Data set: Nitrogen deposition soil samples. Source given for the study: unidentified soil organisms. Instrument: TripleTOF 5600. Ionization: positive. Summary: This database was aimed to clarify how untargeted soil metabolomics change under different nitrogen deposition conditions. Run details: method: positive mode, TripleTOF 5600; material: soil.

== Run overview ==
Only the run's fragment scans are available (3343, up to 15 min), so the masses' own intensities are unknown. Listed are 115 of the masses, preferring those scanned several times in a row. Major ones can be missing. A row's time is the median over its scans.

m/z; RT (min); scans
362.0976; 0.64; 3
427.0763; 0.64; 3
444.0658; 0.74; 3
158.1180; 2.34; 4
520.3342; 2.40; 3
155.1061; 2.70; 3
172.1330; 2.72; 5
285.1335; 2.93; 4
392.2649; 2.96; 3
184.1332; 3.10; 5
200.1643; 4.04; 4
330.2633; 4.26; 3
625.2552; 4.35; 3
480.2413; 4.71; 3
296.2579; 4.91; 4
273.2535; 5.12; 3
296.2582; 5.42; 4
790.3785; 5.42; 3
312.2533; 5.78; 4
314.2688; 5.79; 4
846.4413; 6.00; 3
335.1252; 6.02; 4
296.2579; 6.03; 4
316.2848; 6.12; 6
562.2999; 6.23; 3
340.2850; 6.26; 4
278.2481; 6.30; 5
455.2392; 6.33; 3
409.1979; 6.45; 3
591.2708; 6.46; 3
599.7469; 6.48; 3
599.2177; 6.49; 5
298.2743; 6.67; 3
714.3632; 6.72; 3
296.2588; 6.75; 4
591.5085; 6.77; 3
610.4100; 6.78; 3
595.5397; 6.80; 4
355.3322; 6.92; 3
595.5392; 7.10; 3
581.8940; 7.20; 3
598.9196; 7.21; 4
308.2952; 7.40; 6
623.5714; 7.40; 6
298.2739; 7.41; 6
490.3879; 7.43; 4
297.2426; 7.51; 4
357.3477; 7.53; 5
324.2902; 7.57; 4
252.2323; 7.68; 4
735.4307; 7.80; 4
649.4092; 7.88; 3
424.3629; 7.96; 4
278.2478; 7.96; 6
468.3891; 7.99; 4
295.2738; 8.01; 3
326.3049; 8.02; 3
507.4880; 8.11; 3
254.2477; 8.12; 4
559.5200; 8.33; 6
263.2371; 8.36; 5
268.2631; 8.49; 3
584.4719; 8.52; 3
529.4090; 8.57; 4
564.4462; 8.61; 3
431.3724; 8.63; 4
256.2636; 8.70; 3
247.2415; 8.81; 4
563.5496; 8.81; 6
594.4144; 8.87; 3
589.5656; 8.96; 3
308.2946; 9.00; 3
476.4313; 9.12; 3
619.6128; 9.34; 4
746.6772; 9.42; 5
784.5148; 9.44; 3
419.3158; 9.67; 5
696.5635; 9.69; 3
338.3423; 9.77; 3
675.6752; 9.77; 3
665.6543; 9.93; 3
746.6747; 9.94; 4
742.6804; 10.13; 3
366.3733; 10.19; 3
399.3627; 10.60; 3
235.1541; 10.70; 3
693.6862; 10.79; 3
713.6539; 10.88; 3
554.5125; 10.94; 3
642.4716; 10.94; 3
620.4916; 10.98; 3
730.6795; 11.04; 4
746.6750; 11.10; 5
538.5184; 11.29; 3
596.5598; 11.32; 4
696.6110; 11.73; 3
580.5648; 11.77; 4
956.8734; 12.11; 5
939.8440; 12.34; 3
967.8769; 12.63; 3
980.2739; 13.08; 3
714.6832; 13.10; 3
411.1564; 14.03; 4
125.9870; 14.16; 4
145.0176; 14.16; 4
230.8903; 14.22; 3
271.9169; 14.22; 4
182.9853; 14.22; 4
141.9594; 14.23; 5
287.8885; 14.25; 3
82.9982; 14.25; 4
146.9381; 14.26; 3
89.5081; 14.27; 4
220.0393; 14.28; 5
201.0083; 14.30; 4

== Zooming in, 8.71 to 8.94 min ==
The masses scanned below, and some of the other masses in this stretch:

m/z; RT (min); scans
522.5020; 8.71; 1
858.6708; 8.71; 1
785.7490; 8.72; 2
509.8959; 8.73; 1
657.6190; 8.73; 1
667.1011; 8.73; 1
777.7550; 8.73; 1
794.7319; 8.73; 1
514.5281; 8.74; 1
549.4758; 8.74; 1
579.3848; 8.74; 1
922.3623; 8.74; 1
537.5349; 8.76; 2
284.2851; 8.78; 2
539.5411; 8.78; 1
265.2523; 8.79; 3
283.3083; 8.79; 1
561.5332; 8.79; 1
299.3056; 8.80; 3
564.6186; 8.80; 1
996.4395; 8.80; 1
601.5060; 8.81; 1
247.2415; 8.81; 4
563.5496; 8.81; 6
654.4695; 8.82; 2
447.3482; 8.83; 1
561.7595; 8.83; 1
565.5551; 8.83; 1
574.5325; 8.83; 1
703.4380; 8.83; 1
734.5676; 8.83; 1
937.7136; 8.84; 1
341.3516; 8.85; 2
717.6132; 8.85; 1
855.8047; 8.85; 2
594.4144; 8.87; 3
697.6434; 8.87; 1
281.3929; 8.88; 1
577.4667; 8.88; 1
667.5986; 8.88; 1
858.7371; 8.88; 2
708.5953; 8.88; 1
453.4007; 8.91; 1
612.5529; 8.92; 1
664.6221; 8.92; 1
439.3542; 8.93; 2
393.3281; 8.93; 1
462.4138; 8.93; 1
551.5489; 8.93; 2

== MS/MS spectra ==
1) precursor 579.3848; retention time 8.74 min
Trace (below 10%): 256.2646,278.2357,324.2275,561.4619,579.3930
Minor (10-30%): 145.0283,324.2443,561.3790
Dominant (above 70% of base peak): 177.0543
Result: Likely formula C33H54O8 ([M+H]+, ion C33H55O8+). Confidence 0.96.
Annotated peaks:
  145.0283: C9H5O2+
  177.0543: C10H9O3+
  324.2443: C23H32O+•
  561.3790: C33H53O7+
  579.3930: C33H55O8+ (precursor)
Structure candidates for C33H54O8 [M+H]+, most likely first:
  COc1cc(C=CC(=O)OCCCCCCCCCCCCCCCCCCCC(=O)OCC(O)CO)ccc1O (in silico): 0.20
  other: 0.80

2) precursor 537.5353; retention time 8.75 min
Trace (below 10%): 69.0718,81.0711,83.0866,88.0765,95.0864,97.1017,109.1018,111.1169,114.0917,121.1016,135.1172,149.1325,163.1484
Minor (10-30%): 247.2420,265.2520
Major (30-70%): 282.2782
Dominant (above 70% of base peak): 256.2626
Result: Ion formula C34H69N2O2+; adduct and structure open. Confidence 0.96. Likely class: Fatty Acyls.
Annotated peaks:
  83.0866: C6H11+
  88.0765: C4H10NO+
  95.0864: C7H11+
  97.1017: C7H13+
  109.1018: C8H13+
  111.1169: C8H15+
  114.0917: C6H12NO+
  121.1016: C9H13+
  135.1172: C10H15+
  149.1325: C11H17+
  163.1484: C12H19+
  247.2420: C18H31+
  256.2626: C16H34NO+
  265.2520: C18H33O+
  282.2782: C18H36NO+

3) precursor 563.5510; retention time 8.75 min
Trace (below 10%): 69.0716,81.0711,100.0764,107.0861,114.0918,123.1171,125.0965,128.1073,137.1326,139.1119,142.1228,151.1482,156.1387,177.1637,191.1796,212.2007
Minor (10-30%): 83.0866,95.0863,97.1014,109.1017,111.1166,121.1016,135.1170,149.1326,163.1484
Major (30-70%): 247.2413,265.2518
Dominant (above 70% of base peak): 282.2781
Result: Ion formula C36H71N2O2+; adduct and structure open. Confidence 1.00.
Annotated peaks:
  83.0866: C6H11+
  95.0863: C7H11+
  97.1014: C7H13+
  100.0764: C5H10NO+
  107.0861: C8H11+
  109.1017: C8H13+
  111.1166: C8H15+
  114.0918: C6H12NO+
  121.1016: C9H13+
  123.1171: C9H15+
  125.0965: C8H13O+
  128.1073: C7H14NO+
  135.1170: C10H15+
  137.1326: C10H17+
  139.1119: C9H15O+
  142.1228: C8H16NO+
  149.1326: C11H17+
  151.1482: C11H19+
  156.1387: C9H18NO+
  163.1484: C12H19+
  177.1637: C13H21+
  191.1796: C14H23+
  212.2007: C13H26NO+
  247.2413: C18H31+
  265.2518: C18H33O+
  282.2781: C18H36NO+

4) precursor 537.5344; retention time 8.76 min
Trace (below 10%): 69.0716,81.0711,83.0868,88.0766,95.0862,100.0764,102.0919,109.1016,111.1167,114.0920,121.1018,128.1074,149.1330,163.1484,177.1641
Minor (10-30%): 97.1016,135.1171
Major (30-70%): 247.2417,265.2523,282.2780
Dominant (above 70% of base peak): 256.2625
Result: Ion formula C34H69N2O2+; adduct and structure open. Confidence 0.96. Likely class: Fatty Acyls.
Annotated peaks:
  88.0766: C4H10NO+
  95.0862: C7H11+
  97.1016: C7H13+
  100.0764: C5H10NO+
  102.0919: C5H12NO+
  109.1016: C8H13+
  111.1167: C8H15+
  114.0920: C6H12NO+
  121.1018: C9H13+
  128.1074: C7H14NO+
  135.1171: C10H15+
  149.1330: C11H17+
  163.1484: C12H19+
  177.1641: C13H21+
  247.2417: C18H31+
  256.2625: C16H34NO+
  265.2523: C18H33O+
  282.2780: C18H36NO+

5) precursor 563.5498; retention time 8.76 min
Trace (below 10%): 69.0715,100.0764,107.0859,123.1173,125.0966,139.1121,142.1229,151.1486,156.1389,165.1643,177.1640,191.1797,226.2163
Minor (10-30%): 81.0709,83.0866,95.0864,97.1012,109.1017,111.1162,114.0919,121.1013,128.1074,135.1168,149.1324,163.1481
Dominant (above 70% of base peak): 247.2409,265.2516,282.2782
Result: Ion formula C36H71N2O2+; adduct and structure open. Confidence 1.00. Likely class: Fatty Acyls.
Annotated peaks:
  81.0709: C6H9+
  83.0866: C6H11+
  95.0864: C7H11+
  97.1012: C7H13+
  100.0764: C5H10NO+
  107.0859: C8H11+
  109.1017: C8H13+
  111.1162: C8H15+
  114.0919: C6H12NO+
  121.1013: C9H13+
  123.1173: C9H15+
  125.0966: C8H13O+
  128.1074: C7H14NO+
  135.1168: C10H15+
  139.1121: C9H15O+
  142.1229: C8H16NO+
  149.1324: C11H17+
  151.1486: C11H19+
  156.1389: C9H18NO+
  163.1481: C12H19+
  165.1643: C12H21+
  177.1640: C13H21+
  191.1797: C14H23+
  226.2163: C14H28NO+
  247.2409: C18H31+
  265.2516: C18H33O+
  282.2782: C18H36NO+

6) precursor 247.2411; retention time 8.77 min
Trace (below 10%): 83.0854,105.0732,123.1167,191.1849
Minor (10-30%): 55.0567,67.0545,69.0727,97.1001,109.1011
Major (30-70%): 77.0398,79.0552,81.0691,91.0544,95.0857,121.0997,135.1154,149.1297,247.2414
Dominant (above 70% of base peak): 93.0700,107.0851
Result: Ion formula C18H31+; adduct and structure open. Confidence 1.00.
Annotated peaks:
  67.0545: C5H7+
  79.0552: C6H7+
  81.0691: C6H9+
  83.0854: C6H11+
  91.0544: C7H7+
  93.0700: C7H9+
  95.0857: C7H11+
  107.0851: C8H11+
  109.1011: C8H13+
  123.1167: C9H15+
  247.2414: C18H31+ (precursor)

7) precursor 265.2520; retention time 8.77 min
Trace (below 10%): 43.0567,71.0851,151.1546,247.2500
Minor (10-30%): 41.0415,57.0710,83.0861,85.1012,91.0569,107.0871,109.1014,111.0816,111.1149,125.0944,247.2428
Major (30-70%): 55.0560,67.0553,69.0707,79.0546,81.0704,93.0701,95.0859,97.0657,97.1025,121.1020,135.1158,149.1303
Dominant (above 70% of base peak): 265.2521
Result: Likely formula C18H34O2 ([M+H-H2O]+, ion C18H33O+). Confidence 0.91.
Annotated peaks:
  57.0710: C4H9+
  67.0553: C5H7+
  69.0707: C5H9+
  71.0851: C5H11+
  79.0546: C6H7+
  81.0704: C6H9+
  83.0861: C6H11+
  85.1012: C6H13+
  93.0701: C7H9+
  95.0859: C7H11+
  97.0657: C6H9O+
  109.1014: C8H13+
  111.0816: C7H11O+
  121.1020: C9H13+
  247.2428: C18H31+
  265.2521: C18H33O+ (precursor)

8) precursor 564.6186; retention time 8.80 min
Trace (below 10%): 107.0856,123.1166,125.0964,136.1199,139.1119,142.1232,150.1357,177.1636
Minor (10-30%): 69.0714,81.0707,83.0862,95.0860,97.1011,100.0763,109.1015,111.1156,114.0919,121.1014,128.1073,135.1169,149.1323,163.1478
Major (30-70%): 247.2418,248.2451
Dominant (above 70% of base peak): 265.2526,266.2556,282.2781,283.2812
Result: Low-mass fragments fit 163.1478 C12H19+, 149.1323 C11H17+, 142.1232 C8H16NO+, 135.1169 C10H15+, 123.1166 C9H15+, 121.1014 C9H13+, 114.0919 C6H12NO+, 109.1015 C8H13+, 107.0856 C8H11+, 100.0763 C5H10NO+, 97.1011 C7H13+, 95.0860 C7H11+, 83.0862 C6H11+, 81.0707 C6H9+.

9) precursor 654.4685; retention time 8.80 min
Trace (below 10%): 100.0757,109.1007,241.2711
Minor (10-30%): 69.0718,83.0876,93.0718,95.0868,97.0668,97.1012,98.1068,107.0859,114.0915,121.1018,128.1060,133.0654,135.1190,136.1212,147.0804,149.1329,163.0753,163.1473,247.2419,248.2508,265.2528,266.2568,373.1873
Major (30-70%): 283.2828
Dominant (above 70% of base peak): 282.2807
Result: Low-mass fragments fit 149.1329 C11H17+, 121.1018 C9H13+, 109.1007 C8H13+, 107.0859 C8H11+, 97.1012 C7H13+.

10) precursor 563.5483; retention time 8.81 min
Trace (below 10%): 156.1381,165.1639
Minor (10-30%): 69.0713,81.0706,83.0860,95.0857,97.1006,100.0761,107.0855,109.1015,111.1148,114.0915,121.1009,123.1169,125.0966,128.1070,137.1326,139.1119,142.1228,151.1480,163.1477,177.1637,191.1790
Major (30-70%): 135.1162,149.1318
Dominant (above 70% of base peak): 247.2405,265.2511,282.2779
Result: Ion formula C36H71N2O2+; adduct and structure open. Confidence 1.00.
Annotated peaks:
  81.0706: C6H9+
  83.0860: C6H11+
  95.0857: C7H11+
  97.1006: C7H13+
  100.0761: C5H10NO+
  107.0855: C8H11+
  109.1015: C8H13+
  114.0915: C6H12NO+
  121.1009: C9H13+
  123.1169: C9H15+
  125.0966: C8H13O+
  128.1070: C7H14NO+
  135.1162: C10H15+
  137.1326: C10H17+
  139.1119: C9H15O+
  142.1228: C8H16NO+
  149.1318: C11H17+
  151.1480: C11H19+
  156.1381: C9H18NO+
  163.1477: C12H19+
  165.1639: C12H21+
  177.1637: C13H21+
  191.1790: C14H23+
  247.2405: C18H31+
  265.2511: C18H33O+
  282.2779: C18H36NO+

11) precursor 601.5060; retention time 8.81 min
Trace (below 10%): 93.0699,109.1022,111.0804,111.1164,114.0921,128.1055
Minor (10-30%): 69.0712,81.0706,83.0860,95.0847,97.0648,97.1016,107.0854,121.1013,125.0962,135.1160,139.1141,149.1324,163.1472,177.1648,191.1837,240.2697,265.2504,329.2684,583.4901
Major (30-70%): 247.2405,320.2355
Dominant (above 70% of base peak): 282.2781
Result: Ion formula probably C36H70KN2O2+. Another ion of the same compound would help confirm this. Confidence 0.89.
Annotated peaks:
  81.0706: C6H9+
  83.0860: C6H11+
  93.0699: C7H9+
  95.0847: C7H11+
  97.0648: C6H9O+
  97.1016: C7H13+
  107.0854: C8H11+
  109.1022: C8H13+
  111.0804: C7H11O+
  111.1164: C8H15+
  114.0921: C6H12NO+
  121.1013: C9H13+
  125.0962: C8H13O+
  135.1160: C10H15+
  149.1324: C11H17+
  163.1472: C12H19+
  177.1648: C13H21+
  240.2697: C16H34N+
  282.2781: C18H36NO+

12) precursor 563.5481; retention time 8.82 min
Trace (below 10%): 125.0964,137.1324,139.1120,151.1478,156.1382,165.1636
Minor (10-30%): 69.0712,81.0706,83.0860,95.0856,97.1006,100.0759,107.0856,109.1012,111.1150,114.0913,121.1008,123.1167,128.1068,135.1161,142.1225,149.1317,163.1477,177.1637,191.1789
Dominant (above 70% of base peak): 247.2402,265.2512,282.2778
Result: Ion formula C36H71N2O2+; adduct and structure open. Confidence 1.00.
Annotated peaks:
  81.0706: C6H9+
  83.0860: C6H11+
  95.0856: C7H11+
  97.1006: C7H13+
  100.0759: C5H10NO+
  107.0856: C8H11+
  109.1012: C8H13+
  114.0913: C6H12NO+
  121.1008: C9H13+
  123.1167: C9H15+
  125.0964: C8H13O+
  128.1068: C7H14NO+
  135.1161: C10H15+
  137.1324: C10H17+
  139.1120: C9H15O+
  142.1225: C8H16NO+
  149.1317: C11H17+
  151.1478: C11H19+
  156.1382: C9H18NO+
  163.1477: C12H19+
  165.1636: C12H21+
  177.1637: C13H21+
  191.1789: C14H23+
  265.2512: C18H33O+
  282.2778: C18H36NO+

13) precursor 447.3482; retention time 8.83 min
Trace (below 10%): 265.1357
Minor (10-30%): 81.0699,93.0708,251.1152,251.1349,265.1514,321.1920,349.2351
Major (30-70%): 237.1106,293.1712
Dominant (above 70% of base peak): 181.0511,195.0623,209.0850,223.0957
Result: Low-mass fragments fit 93.0708 C7H9+, 81.0699 C6H9+.

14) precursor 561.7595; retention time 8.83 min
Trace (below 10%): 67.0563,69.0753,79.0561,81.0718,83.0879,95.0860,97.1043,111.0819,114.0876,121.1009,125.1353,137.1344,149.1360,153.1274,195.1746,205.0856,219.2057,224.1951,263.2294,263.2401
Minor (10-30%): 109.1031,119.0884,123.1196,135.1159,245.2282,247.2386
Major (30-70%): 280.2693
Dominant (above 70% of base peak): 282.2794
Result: Low-mass fragments fit 121.1009 C9H13+, 95.0860 C7H11+.

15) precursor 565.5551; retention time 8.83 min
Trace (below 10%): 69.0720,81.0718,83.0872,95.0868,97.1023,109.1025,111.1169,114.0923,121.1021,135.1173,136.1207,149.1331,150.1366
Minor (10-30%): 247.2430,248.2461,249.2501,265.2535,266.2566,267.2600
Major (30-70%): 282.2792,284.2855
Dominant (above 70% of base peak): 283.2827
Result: The ion at 283.2827 would be the monomer if this is a proton-bound dimer. Low-mass fragments fit 135.1173 C10H15+, 121.1021 C9H13+, 114.0923 C6H12NO+, 111.1169 C8H15+, 97.1023 C7H13+.

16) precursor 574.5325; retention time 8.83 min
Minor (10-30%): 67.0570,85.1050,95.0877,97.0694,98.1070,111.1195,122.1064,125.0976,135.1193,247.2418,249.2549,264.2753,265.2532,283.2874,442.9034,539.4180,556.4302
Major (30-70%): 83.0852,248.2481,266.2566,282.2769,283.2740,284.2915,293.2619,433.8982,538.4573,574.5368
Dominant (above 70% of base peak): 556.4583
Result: Low-mass fragments fit 83.0852 C6H11+.

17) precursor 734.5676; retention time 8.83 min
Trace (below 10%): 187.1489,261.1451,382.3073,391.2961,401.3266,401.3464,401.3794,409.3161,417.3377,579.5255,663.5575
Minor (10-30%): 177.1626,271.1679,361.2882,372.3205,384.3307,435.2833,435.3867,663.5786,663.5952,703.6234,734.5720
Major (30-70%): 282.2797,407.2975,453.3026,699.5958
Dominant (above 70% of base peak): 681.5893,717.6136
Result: Ion formula probably C40H81NO8P+. Much of the strong signal is not assigned to this ion.

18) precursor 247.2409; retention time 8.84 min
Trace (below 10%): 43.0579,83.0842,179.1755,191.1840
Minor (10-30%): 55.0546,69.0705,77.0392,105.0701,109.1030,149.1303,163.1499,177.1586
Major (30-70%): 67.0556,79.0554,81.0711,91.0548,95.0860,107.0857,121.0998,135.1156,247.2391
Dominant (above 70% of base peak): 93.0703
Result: Appears at about the same time as scan 7, and together they fit one molecule, C18H34O2, as [M+H-H2O]+ there and [M+H-2H2O]+ here. That would make the ion C18H31+.
Annotated peaks:
  55.0546: C4H7+
  69.0705: C5H9+
  77.0392: C6H5+
  79.0554: C6H7+
  81.0711: C6H9+
  91.0548: C7H7+
  93.0703: C7H9+
  95.0860: C7H11+
  105.0701: C8H9+
  107.0857: C8H11+

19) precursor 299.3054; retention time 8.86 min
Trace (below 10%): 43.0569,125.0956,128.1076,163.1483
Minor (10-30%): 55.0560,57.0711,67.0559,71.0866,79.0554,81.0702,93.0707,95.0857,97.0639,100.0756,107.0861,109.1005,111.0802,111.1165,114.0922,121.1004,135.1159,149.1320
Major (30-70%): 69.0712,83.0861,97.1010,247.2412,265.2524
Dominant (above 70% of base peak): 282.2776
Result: Likely formula C18H38N2O ([M+H]+, ion C18H39N2O+). Confidence 0.92. Likely class: Fatty Acyls.
Annotated peaks:
  71.0866: C5H11+
  79.0554: C6H7+
  81.0702: C6H9+
  83.0861: C6H11+
  93.0707: C7H9+
  95.0857: C7H11+
  97.0639: C6H9O+
  97.1010: C7H13+
  100.0756: C5H10NO+
  107.0861: C8H11+
  109.1005: C8H13+
  111.0802: C7H11O+
  111.1165: C8H15+
  114.0922: C6H12NO+
  121.1004: C9H13+
  125.0956: C8H13O+
  128.1076: C7H14NO+
  135.1159: C10H15+
  149.1320: C11H17+
  163.1483: C12H19+
  282.2776: C18H36NO+

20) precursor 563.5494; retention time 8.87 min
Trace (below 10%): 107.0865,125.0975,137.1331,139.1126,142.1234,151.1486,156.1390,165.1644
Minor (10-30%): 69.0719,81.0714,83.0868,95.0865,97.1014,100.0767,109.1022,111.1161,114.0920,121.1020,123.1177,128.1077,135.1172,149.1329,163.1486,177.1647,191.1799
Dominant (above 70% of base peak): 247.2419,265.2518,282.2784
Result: Ion formula C36H71N2O2+; adduct and structure open. Confidence 1.00. Likely class: Fatty Acyls.
Annotated peaks:
  95.0865: C7H11+
  97.1014: C7H13+
  100.0767: C5H10NO+
  107.0865: C8H11+
  109.1022: C8H13+
  111.1161: C8H15+
  114.0920: C6H12NO+
  121.1020: C9H13+
  123.1177: C9H15+
  128.1077: C7H14NO+
  135.1172: C10H15+
  137.1331: C10H17+
  139.1126: C9H15O+
  142.1234: C8H16NO+
  149.1329: C11H17+
  151.1486: C11H19+
  156.1390: C9H18NO+
  163.1486: C12H19+
  165.1644: C12H21+
  177.1647: C13H21+
  191.1799: C14H23+
  247.2419: C18H31+
  265.2518: C18H33O+
  282.2784: C18H36NO+

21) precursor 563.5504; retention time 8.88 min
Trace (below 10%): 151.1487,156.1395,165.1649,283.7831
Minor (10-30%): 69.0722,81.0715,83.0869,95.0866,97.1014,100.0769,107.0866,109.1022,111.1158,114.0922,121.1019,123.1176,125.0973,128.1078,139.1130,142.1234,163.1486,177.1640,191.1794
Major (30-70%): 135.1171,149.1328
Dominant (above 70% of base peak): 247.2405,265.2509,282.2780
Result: Ion formula C36H71N2O2+; adduct and structure open. Confidence 1.00.
Annotated peaks:
  95.0866: C7H11+
  97.1014: C7H13+
  100.0769: C5H10NO+
  107.0866: C8H11+
  109.1022: C8H13+
  114.0922: C6H12NO+
  121.1019: C9H13+
  123.1176: C9H15+
  125.0973: C8H13O+
  128.1078: C7H14NO+
  135.1171: C10H15+
  139.1130: C9H15O+
  142.1234: C8H16NO+
  149.1328: C11H17+
  151.1487: C11H19+
  156.1395: C9H18NO+
  163.1486: C12H19+
  165.1649: C12H21+
  177.1640: C13H21+
  191.1794: C14H23+
  282.2780: C18H36NO+

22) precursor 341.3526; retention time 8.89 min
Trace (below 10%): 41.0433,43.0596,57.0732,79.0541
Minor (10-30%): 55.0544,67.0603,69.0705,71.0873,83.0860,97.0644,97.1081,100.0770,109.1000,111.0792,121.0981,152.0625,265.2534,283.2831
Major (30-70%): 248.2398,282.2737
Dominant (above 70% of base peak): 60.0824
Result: Ion formula probably C21H45N2O+. A better scan would help confirm this. Much of the strong signal is not assigned to this ion.

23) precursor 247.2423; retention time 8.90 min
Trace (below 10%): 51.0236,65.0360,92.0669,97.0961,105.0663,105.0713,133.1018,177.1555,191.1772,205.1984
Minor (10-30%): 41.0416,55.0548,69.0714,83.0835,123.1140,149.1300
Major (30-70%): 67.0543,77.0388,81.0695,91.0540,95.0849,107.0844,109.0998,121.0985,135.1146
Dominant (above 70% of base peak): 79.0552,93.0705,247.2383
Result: Elutes with scan 7, and together they fit one molecule, C18H34O2, as [M+H-H2O]+ there and [M+H-2H2O]+ here. Without that clue: Low-mass fragments fit 95.0849 C7H11+, 93.0705 C7H9+, 91.0540 C7H7+, 81.0695 C6H9+, 79.0552 C6H7+, 77.0388 C6H5+, 67.0543 C5H7+, 55.0548 C4H7+, 51.0236 C4H3+.

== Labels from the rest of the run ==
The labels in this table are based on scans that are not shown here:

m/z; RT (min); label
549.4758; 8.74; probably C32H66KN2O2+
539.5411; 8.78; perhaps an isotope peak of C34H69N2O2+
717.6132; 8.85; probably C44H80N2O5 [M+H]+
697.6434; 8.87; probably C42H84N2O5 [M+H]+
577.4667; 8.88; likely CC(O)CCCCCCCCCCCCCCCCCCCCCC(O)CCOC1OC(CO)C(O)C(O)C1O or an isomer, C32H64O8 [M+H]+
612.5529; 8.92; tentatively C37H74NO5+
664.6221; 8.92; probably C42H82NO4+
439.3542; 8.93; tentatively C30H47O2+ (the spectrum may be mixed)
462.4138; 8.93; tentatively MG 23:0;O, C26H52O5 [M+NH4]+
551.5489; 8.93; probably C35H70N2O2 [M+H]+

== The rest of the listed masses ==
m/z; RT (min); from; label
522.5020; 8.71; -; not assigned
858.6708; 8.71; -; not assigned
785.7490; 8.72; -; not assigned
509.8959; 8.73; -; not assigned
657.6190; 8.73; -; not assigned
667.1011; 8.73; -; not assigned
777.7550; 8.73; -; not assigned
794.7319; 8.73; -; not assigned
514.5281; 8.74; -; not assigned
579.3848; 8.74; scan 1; probably C33H54O8 [M+H]+
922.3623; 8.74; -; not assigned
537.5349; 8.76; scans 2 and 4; C34H69N2O2+
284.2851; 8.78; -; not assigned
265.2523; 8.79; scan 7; probably C18H34O2 [M+H-H2O]+
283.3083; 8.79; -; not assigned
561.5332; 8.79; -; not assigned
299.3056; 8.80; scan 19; probably C18H38N2O [M+H]+
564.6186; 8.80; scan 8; not assigned
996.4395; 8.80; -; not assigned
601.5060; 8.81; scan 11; tentatively C36H70KN2O2+
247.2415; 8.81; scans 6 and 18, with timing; probably [M+H-2H2O]+ of the molecule that gives 265.2523 (C18H34O2)
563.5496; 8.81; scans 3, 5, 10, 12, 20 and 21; C36H71N2O2+
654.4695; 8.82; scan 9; not assigned
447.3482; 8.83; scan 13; not assigned
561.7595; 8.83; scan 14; not assigned
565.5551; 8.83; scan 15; not assigned
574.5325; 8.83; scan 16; not assigned
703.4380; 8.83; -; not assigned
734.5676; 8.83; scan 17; tentatively C40H81NO8P+ (the spectrum may be mixed)
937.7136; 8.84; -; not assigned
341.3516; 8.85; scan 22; tentatively C21H45N2O+ (the spectrum may be mixed)
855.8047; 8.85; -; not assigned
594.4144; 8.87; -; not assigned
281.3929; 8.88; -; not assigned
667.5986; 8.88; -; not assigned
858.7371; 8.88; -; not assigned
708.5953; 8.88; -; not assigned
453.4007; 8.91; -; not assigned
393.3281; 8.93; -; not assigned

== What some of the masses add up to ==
- At 8.79 min, 2 masses probably come from one molecule, C18H34O2: 265.2523 [M+H-H2O]+ and 247.2415 [M+H-2H2O]+.